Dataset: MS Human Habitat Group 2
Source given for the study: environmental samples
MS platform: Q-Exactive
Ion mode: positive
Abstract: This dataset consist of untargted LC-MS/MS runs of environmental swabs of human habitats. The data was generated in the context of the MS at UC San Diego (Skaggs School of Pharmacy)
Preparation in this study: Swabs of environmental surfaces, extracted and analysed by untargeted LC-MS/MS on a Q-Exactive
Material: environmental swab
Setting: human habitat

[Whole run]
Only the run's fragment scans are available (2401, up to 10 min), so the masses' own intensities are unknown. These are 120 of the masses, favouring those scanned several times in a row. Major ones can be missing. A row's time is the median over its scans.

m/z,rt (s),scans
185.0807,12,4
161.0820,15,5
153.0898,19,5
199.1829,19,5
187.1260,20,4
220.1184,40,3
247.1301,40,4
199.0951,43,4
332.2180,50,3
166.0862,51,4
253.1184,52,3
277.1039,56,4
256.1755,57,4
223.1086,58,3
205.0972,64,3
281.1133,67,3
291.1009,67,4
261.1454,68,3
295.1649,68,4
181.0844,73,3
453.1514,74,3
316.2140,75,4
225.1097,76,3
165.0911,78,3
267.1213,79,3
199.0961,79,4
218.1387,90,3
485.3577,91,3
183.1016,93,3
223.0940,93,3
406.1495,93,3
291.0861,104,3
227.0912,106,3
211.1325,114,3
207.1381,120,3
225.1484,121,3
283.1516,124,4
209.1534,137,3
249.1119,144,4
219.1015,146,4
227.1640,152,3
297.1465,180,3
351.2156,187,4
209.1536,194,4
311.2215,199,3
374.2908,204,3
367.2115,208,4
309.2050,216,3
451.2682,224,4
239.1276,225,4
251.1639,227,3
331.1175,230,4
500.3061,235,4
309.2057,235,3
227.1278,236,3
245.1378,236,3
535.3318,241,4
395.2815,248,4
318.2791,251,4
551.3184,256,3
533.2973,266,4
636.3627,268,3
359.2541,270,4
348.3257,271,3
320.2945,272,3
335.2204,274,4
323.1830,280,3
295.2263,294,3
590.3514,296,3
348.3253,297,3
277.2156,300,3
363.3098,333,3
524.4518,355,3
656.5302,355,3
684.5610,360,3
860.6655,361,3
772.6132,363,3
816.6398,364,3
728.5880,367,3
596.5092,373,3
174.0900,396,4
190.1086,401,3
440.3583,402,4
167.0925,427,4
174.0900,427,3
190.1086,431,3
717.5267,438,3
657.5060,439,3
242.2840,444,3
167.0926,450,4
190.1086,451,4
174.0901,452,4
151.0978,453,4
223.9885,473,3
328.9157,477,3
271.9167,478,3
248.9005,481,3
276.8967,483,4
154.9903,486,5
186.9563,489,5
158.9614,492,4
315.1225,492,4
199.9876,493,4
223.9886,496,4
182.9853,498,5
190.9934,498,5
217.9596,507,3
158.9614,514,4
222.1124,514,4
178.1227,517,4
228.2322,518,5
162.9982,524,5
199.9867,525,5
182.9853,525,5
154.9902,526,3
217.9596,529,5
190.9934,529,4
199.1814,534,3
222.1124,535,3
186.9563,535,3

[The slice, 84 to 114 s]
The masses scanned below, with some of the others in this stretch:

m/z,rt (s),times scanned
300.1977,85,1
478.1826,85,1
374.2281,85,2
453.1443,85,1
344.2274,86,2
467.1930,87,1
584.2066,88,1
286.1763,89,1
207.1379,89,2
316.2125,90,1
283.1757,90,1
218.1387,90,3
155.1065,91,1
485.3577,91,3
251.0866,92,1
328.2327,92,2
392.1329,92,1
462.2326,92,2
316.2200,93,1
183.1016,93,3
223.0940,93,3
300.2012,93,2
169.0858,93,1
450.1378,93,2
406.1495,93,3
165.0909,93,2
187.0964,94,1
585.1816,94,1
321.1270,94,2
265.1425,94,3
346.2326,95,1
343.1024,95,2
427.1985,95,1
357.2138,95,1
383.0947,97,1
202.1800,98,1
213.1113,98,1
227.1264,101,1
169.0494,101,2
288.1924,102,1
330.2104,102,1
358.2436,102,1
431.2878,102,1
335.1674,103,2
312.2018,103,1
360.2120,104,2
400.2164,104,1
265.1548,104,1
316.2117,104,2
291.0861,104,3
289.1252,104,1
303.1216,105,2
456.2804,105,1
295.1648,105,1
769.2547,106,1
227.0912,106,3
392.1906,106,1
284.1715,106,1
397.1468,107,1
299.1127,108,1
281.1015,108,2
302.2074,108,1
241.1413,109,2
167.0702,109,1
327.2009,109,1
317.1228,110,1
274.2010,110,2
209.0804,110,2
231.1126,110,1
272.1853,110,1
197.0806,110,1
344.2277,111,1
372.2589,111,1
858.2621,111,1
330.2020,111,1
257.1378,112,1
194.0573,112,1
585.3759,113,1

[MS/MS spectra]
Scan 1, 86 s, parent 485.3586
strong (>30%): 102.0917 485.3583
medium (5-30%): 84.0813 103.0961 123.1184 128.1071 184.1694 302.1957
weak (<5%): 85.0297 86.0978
Assigned product ions: 302.1957 C15H28NO5+, 128.1071 C7H14NO+, 102.0917 C5H12NO+, 84.0813 C5H10N+. [M+H]+ of C26H48N2O6, probably CC1(C)CC(OC(=O)CCC(=O)OC2CC(C)(C)N(CCO)C(C)(C)C2)CC(C)(C)N1CCO. (p = 0.71). Class: Piperidines.
Chance of each structure for C26H48N2O6 [M+H]+: CC1(C)CC(OC(=O)CCC(=O)OC2CC(C)(C)N(CCO)C(C)(C)C2)CC(C)(C)N1CCO, p=0.71; CCON1C(C)(C)CC(OC(=O)CCC(=O)OC2CC(C)(C)N(OCC)C(C)(C)C2)CC1(C)C, p=0.04; not listed, p=0.25

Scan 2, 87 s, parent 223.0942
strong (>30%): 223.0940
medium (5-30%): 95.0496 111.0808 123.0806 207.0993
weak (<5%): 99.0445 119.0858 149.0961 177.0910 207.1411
Fragments with one fitting formula: 123.0806 C8H11O+, 111.0808 C7H11O+, 99.0445 C5H7O2+, 95.0496 C6H7O+. No formula scored well. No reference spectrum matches.

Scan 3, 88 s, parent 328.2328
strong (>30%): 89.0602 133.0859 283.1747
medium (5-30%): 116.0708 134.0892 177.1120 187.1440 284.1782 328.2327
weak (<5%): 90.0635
Mass differences fit C2H7N to 283.1747. Tentatively CCOCCOCCOCCOCCOCCOCCO (C14H30O7, [M+NH4]+). (p = 0.61). Class: Organooxygen compounds.
Chance of each structure for C14H30O7 [M+NH4]+: CCOCCOCCOCCOCCOCCOCCO, p=0.61; not listed, p=0.39

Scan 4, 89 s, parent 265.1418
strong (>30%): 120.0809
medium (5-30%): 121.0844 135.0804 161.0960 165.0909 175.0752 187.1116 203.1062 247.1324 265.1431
Mass differences fit H2O to 247.1324. Fragments with one fitting formula: 120.0809 C8H10N+. No formula scored well. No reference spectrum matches.

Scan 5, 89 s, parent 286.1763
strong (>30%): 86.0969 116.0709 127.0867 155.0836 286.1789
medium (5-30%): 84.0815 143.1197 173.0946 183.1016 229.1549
Likely formula C13H23N3O4 ([M+H]+, ion C13H24N3O4+). (p = 0.94)

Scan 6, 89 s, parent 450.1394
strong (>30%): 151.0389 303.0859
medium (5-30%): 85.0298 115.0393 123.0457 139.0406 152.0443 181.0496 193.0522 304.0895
Fragment formulas: 303.0859 C16H15O6+, 181.0496 C9H9O4+, 151.0389 C8H7O3+, 115.0393 C5H7O3+. Best ion formula, uncertain: C21H24NO10+. (p = 0.52)

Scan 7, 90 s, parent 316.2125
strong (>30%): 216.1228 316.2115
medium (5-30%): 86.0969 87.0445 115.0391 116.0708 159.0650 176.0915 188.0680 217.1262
Peaks explained: 216.1228 C10H18NO4+, 176.0915 C7H14NO4+, 159.0650 C7H11O4+, 116.0708 C5H10NO2+, 87.0445 C4H7O2+, 86.0969 C5H12N+. Tentatively COC(=O)CCC(=O)OCCN1C(C)(C)CC(O)CC1(C)C (C16H29NO5, [M+H]+). (p = 0.61).
Chance of each structure for C16H29NO5 [M+H]+: COC(=O)CCC(=O)OCCN1C(C)(C)CC(O)CC1(C)C, p=0.61; C=C(CC(=O)OC)OOCCN1C(C)(C)CC(O)CC1(C)C, p=0.06; COC(=O)CCC(=O)OCCN1C(C)(C)CCC(O)C1(C)C, p=0.03; not listed, p=0.30

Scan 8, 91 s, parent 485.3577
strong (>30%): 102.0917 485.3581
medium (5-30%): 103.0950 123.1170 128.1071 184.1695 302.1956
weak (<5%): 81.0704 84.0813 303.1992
[M+H]+ of C26H48N2O6, probably CC1(C)CC(OC(=O)CCC(=O)OC2CC(C)(C)N(CCO)C(C)(C)C2)CC(C)(C)N1CCO. (p = 0.72). Class: Piperidines.
Chance of each structure for C26H48N2O6 [M+H]+: CC1(C)CC(OC(=O)CCC(=O)OC2CC(C)(C)N(CCO)C(C)(C)C2)CC(C)(C)N1CCO, p=0.72; CCON1C(C)(C)CC(OC(=O)CCC(=O)OC2CC(C)(C)N(OCC)C(C)(C)C2)CC1(C)C, p=0.04; not listed, p=0.24

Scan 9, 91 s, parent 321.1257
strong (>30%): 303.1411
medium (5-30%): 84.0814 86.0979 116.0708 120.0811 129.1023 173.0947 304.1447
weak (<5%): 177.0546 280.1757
Fragments with one fitting formula: 129.1023 C6H13N2O+, 120.0811 C8H10N+, 116.0708 C5H10NO2+, 84.0814 C5H10N+. No formula scored well. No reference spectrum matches.

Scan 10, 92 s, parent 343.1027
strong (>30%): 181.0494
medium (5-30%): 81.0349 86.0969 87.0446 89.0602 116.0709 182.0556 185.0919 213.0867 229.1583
Mass differences fit C6H10O5 to 181.0494. Fragments with one fitting formula: 116.0709 C5H10NO2+, 89.0602 C4H9O2+, 87.0446 C4H7O2+, 86.0969 C5H12N+. No formula scored well. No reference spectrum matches.

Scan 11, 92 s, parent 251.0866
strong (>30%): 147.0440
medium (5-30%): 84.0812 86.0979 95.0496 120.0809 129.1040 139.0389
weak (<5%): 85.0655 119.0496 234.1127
Fragments with one fitting formula: 120.0809 C8H10N+, 95.0496 C6H7O+, 84.0812 C5H10N+. No formula scored well. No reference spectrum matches.

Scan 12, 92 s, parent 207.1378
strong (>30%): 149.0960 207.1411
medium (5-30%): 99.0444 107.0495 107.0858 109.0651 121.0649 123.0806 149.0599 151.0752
Mass differences fit C4H8 to 151.0752. Fragments with one fitting formula: 123.0806 C8H11O+, 109.0651 C7H9O+, 107.0858 C8H11+, 107.0495 C7H7O+, 99.0444 C5H7O2+. No formula scored well. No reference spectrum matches.

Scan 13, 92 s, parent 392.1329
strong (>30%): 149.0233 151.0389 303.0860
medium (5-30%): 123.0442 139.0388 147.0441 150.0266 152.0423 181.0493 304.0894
Fragments: 303.0860 C16H15O6+, 181.0493 C9H9O4+, 151.0389 C8H7O3+, 149.0233 C8H5O3+, 139.0388 C7H7O3+, 123.0442 C7H7O2+. Likely formula C19H18O8 ([M+NH4]+, ion C19H22NO8+). (p = 0.89)

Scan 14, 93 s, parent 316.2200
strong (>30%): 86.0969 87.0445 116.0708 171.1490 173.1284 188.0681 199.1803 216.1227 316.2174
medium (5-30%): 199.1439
Fragments with one fitting formula: 116.0708 C5H10NO2+, 87.0445 C4H7O2+, 86.0969 C5H12N+. No formula scored well. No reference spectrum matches.

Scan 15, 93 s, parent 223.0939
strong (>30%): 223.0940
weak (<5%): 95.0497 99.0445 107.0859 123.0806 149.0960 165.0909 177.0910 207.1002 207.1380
Fragments with one fitting formula: 123.0806 C8H11O+, 107.0859 C8H11+, 99.0445 C5H7O2+, 95.0497 C6H7O+. No formula scored well. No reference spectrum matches.

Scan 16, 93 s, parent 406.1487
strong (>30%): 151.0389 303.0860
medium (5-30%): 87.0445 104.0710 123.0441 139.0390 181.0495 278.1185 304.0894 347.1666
Likely formula C20H23NO8 ([M+H]+, ion C20H24NO8+). (p = 0.94). Class: Flavonoids.
Chance of each structure for C20H23NO8 [M+H]+: O=C(O)CCCNCc1c(O)cc(O)c2c1OC(c1ccc(O)c(O)c1)C(O)C2 (in silico), p=0.20; not listed, p=0.80

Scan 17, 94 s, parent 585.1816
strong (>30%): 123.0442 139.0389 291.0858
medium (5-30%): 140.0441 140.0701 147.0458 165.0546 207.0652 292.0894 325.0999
Likely formula C26H32O15 ([M+H]+, ion C26H33O15+). (p = 0.98) Class: Flavonoids.

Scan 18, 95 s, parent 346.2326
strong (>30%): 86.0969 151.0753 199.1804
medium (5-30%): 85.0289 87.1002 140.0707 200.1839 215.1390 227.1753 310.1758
Assigned ions: 227.1753 C12H23N2O2+, 199.1804 C11H23N2O+, 151.0753 C9H11O2+, 140.0707 C7H10NO2+, 86.0969 C5H12N+, 85.0289 C4H5O2+. Likely formula C16H31N3O5 ([M+H]+, ion C16H32N3O5+). (p = 0.91)

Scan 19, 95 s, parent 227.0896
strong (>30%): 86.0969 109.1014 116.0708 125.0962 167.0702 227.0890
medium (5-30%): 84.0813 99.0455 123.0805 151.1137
Fragments with one fitting formula: 125.0962 C8H13O+, 123.0805 C8H11O+, 116.0708 C5H10NO2+, 84.0813 C5H10N+. No formula scored well. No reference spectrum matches.

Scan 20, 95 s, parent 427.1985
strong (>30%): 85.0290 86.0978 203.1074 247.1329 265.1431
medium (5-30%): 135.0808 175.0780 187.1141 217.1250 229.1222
Fragments with one fitting formula: 135.0808 C9H11O+, 85.0290 C4H5O2+. No formula scored well. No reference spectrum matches.

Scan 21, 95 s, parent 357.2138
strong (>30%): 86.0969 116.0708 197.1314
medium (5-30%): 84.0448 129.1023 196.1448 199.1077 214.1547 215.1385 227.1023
Best ion formula, uncertain: C16H29N4O5+. (p = 0.61).
Chance of each structure for C16H28N4O5 [M+H]+: Gln-Leu-Pro, CC(C)CC(NC(=O)C(N)CCC(N)=O)C(=O)N1CCCC1C(=O)O, p=0.14; Gln-Ile-Pro, CCC(C)C(NC(=O)C(N)CCC(N)=O)C(=O)N1CCCC1C(=O)O, p=0.08; Leu-Gln-Pro, CC(C)CC(N)C(=O)NC(CCC(N)=O)C(=O)N1CCCC1C(=O)O, p=0.04; not listed, p=0.74

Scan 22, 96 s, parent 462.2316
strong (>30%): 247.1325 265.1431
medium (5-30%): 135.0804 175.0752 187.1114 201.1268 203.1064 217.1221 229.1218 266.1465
Likely formula C21H32O10 ([M+NH4]+, ion C21H36NO10+). (p = 0.99). Class: Prenol lipids.
Chance of each structure for C21H32O10 [M+NH4]+: dihydrophaseic acid 4-O-glucoside, CC(C=CC1(O)C2(C)COC1(C)CC(OC1OC(CO)C(O)C(O)C1O)C2)=CC(=O)O, p=0.28; CC1C2(OC3OC(CO)C(O)C(O)C3O)CC34CC(=O)OC3(CC(O)C4C)C1(C)CO2, p=0.05; not listed, p=0.67

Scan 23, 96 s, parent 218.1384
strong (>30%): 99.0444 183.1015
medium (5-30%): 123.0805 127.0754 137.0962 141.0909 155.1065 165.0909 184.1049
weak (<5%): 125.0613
Likely formula C10H16O4 ([M+NH4]+, ion C10H20NO4+). (p = 0.99).
Chance of each structure for C10H16O4 [M+NH4]+: 6,9-dioxo-decanoic acid, CC(=O)CCC(=O)CCCCC(=O)O, p=0.18; not listed, p=0.82

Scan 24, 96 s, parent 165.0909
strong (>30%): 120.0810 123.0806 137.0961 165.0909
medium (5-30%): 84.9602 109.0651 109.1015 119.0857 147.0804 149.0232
Comes out with scan 23, and the two masses fit one molecule, C10H16O4, as [M+NH4]+ there and [M+H-2H2O]+ here. Going by this scan only: Mass differences fit H2O to 147.0804, CO to 137.0961, C2H2O to 123.0806, CH2O2 to 119.0857. Fragments with one fitting formula: 123.0806 C8H11O+, 120.0810 C8H10N+, 119.0857 C9H11+, 109.1015 C8H13+, 109.0651 C7H9O+. No formula scored well. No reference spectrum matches.

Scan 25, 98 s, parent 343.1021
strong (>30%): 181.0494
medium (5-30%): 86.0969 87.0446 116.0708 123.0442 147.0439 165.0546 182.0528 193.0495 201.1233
Assigned ions: 193.0495 C10H9O4+, 181.0494 C9H9O4+, 165.0546 C9H9O3+. Composition C15H19O9+; not identified further. (p = 0.93)

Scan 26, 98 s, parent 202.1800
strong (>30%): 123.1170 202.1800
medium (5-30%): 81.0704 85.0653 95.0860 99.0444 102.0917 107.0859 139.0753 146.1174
Composition C11H24NO2+; not identified further. (p = 1.00)

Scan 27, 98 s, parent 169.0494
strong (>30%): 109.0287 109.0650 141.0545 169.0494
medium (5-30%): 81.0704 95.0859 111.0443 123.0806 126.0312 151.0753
Peaks explained: 141.0545 C7H9O3+, 111.0443 C6H7O2+, 109.0287 C6H5O2+, 81.0704 C6H9+. Composition C8H9O4+; not identified further. (p = 1.00)

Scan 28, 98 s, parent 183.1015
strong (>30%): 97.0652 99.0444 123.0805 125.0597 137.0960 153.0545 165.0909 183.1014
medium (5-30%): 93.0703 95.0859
Comes out with scan 23, and together they fit one molecule, C10H16O4, as [M+NH4]+ there and [M+H-H2O]+ here. That would make the ion C10H15O3+.

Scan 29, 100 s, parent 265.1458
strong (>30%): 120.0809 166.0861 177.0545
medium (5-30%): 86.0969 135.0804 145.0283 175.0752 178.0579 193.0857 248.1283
Fragments with one fitting formula: 120.0809 C8H10N+, 86.0969 C5H12N+. No formula scored well. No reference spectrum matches.

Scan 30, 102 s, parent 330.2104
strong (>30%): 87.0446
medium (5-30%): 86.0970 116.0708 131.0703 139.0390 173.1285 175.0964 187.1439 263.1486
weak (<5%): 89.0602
Fragments with one fitting formula: 131.0703 C6H11O3+, 116.0708 C5H10NO2+, 87.0446 C4H7O2+, 86.0970 C5H12N+. Tentative formulas, best first: C17H32NO3S+ 0.11. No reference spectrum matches.

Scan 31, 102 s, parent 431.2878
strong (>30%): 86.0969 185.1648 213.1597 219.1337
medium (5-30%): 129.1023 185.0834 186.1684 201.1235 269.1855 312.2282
Likely formula C20H38N4O6 ([M+H]+, ion C20H39N4O6+). (p = 0.79) Class: Polypeptides.

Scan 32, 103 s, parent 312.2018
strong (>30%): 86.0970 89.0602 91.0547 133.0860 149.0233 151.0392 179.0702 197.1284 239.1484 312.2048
Best ion formula, uncertain: C13H30NO7+. A better scan would help confirm this. (p = 0.89)

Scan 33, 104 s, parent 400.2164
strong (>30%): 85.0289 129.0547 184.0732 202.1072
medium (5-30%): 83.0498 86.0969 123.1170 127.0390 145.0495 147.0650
Fragments with one fitting formula: 129.0547 C6H9O3+, 123.1170 C9H15+, 86.0969 C5H12N+, 85.0289 C4H5O2+, 83.0498 C5H7O+. Tentative formulas, best first: C20H34NO5S+ 0.09. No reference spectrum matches.

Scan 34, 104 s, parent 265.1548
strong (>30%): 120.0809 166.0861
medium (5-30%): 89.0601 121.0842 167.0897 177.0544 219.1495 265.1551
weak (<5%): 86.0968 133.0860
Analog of Glycyl-L-phenylalanine (NCC(=O)NC(Cc1ccccc1)C(=O)O); mass difference +42.0470, +C3H6. Ion C14H21N2O3+, neutral C14H20N2O3. Treat the relationship as a lead only.

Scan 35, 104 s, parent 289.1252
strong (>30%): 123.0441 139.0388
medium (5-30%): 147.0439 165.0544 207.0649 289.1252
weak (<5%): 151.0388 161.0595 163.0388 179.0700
Likely formula C11H22O7 ([M+Na]+, ion C11H22NaO7+). Another ion of the same compound would help confirm this. (p = 0.71)

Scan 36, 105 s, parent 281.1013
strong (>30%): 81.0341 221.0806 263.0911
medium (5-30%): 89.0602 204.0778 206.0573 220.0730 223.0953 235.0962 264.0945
Composition C14H17O6+; not identified further. (p = 0.99)

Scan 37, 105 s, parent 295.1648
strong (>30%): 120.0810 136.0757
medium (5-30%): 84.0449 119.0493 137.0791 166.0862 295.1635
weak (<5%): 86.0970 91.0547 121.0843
Fragment formulas: 136.0757 C8H10NO+, 120.0810 C8H10N+. H-Tyr-Leu-OH, C15H22N2O4, [M+H]+, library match (level 2). SMILES CC(C)CC(NC(=O)C(N)Cc1ccc(O)cc1)C(=O)O Isomers are not excluded. Compound class: Carboxylic acids and derivatives.

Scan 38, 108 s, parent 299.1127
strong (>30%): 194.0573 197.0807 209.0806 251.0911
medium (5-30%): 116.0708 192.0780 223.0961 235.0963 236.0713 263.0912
Peaks explained: 251.0911 C13H15O5+, 209.0806 C11H13O4+. Level 4: C14H18O7 | [M+H]+.

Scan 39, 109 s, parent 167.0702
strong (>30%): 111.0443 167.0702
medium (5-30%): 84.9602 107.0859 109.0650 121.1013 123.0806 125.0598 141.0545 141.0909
Composition C9H11O3+; not identified further. (p = 1.00)

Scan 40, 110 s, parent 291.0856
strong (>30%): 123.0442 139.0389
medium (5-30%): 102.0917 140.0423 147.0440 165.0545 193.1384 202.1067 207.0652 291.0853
Putatively epicatechin (C15H14O6, [M+H]+): Oc1cc(O)c2c(c1)OC(c1ccc(O)c(O)c1)C(O)C2 Alternative with the same formula: 3`,4,4`,5,7-Pentahydroxyflavan (Oc1cc(O)c2c(c1)OC(c1ccc(O)c(O)c1)CC2O). Belongs to Phenylpropanoids and polyketides / Flavonoids.

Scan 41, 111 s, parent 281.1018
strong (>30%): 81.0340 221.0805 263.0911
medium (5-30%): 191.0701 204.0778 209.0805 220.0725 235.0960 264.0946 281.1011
Elutes with scan 38, and the two masses fit one molecule, C14H18O7, as [M+H]+ there and [M+H-H2O]+ here. That would make the ion C14H17O6+.

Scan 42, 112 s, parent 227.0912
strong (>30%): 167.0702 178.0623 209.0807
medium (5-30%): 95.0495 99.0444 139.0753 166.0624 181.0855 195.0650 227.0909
Composition C11H15O5+; not identified further. (p = 1.00)

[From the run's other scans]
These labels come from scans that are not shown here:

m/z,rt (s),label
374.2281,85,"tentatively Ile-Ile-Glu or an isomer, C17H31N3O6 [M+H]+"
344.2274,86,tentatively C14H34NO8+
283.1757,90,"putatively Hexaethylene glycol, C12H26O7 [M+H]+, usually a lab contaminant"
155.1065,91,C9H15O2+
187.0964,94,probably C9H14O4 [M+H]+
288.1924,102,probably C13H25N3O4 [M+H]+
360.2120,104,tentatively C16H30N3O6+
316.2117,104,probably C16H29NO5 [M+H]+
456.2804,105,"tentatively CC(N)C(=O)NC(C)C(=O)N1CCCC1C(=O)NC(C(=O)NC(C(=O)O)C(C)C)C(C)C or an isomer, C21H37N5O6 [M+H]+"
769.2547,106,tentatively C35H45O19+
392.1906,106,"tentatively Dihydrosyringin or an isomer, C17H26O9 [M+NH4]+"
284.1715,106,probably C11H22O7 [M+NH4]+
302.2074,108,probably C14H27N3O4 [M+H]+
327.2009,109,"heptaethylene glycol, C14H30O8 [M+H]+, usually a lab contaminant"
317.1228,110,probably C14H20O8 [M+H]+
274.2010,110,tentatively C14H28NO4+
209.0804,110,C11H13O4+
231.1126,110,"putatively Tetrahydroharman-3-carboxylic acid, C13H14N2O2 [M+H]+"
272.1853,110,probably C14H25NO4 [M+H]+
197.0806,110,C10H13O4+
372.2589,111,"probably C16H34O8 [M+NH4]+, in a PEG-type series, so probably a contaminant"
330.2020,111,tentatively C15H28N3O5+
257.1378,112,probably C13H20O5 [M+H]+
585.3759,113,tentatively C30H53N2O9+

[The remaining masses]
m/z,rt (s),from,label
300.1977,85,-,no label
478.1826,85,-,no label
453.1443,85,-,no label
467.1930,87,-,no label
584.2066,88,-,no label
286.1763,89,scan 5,probably C13H23N3O4 [M+H]+
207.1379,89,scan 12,no label
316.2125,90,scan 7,"tentatively COC(=O)CCC(=O)OCCN1C(C)(C)CC(O)CC1(C)C, C16H29NO5 [M+H]+, usually a lab contaminant"
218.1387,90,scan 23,probably C10H16O4 [M+NH4]+
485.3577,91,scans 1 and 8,"likely CC1(C)CC(OC(=O)CCC(=O)OC2CC(C)(C)N(CCO)C(C)(C)C2)CC(C)(C)N1CCO, C26H48N2O6 [M+H]+, usually a lab contaminant"
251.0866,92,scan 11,no label
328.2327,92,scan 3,"tentatively CCOCCOCCOCCOCCOCCOCCO, C14H30O7 [M+NH4]+, usually a lab contaminant"
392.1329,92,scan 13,probably C19H18O8 [M+NH4]+
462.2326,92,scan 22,probably C21H32O10 [M+NH4]+
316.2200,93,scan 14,no label
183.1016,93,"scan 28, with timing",probably [M+H-H2O]+ of the molecule that gives 218.1387 (C10H16O4)
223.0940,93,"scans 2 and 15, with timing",probably [M+Na]+ of the molecule that gives 218.1387 (C10H16O4)
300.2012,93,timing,"probably [M+NH4]+ of the molecule that gives 283.1757 (putatively Hexaethylene glycol), usually a lab contaminant"
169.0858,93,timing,probably [M+H-H2O]+ of the molecule that gives 187.0964 (C9H14O4)
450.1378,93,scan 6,tentatively C21H24NO10+
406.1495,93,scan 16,probably C20H23NO8 [M+H]+
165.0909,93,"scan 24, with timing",probably [M+H-2H2O]+ of the molecule that gives 218.1387 (C10H16O4)
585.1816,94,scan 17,probably C26H32O15 [M+H]+
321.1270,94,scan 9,no label
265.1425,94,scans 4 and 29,no label
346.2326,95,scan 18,probably C16H31N3O5 [M+H]+
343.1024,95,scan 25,C15H19O9+
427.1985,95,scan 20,no label
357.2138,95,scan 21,tentatively C16H29N4O5+
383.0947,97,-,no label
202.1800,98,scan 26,C11H24NO2+
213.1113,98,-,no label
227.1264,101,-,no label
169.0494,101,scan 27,C8H9O4+
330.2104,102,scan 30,no label
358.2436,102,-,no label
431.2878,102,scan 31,probably C20H38N4O6 [M+H]+
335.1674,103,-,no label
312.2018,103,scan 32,"tentatively C13H30NO7+, in a PEG-type series, so probably a contaminant"
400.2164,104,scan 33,no label
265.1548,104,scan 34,C14H21N2O3+
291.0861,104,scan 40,"putatively epicatechin or an isomer, C15H14O6 [M+H]+"
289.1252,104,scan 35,probably C11H22O7 [M+Na]+
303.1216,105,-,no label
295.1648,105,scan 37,"putatively H-Tyr-Leu-OH or an isomer, C15H22N2O4 [M+H]+"
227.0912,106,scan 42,C11H15O5+
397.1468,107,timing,probably [M+Na]+ of the molecule that gives 392.1906 (tentatively Dihydrosyringin or an isomer)
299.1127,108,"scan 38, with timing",probably [M+H-H2O]+ of the molecule that gives 317.1228 (C14H20O8)
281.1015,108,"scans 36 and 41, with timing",probably [M+H-2H2O]+ of the molecule that gives 317.1228 (C14H20O8)
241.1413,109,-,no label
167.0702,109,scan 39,C9H11O3+
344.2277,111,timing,"probably [M+NH4]+ of the molecule that gives 327.2009 (heptaethylene glycol), usually a lab contaminant"
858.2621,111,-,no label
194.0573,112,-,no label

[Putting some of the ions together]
- At 90 s, 2 masses probably come from one molecule, putatively Hexaethylene glycol (C12H26O7), usually a lab contaminant: 283.1757 [M+H]+ and 300.2012 [M+NH4]+.
- At 90 s, 4 masses probably come from one molecule, C10H16O4: 218.1387 [M+NH4]+, 223.0940 [M+Na]+, 183.1016 [M+H-H2O]+ and 165.0909 [M+H-2H2O]+.
- At 94 s, 2 masses probably come from one molecule, C9H14O4: 187.0964 [M+H]+ and 169.0858 [M+H-H2O]+.
- At 106 s, 2 masses probably come from one molecule, tentatively Dihydrosyringin or an isomer (C17H26O9): 392.1906 [M+NH4]+ and 397.1468 [M+Na]+.
- At 109 s, 2 masses probably come from one molecule, heptaethylene glycol (C14H30O8), usually a lab contaminant: 327.2009 [M+H]+ and 344.2277 [M+NH4]+.
- At 110 s, 3 masses probably come from one molecule, C14H20O8: 317.1228 [M+H]+, 299.1127 [M+H-H2O]+ and 281.1015 [M+H-2H2O]+.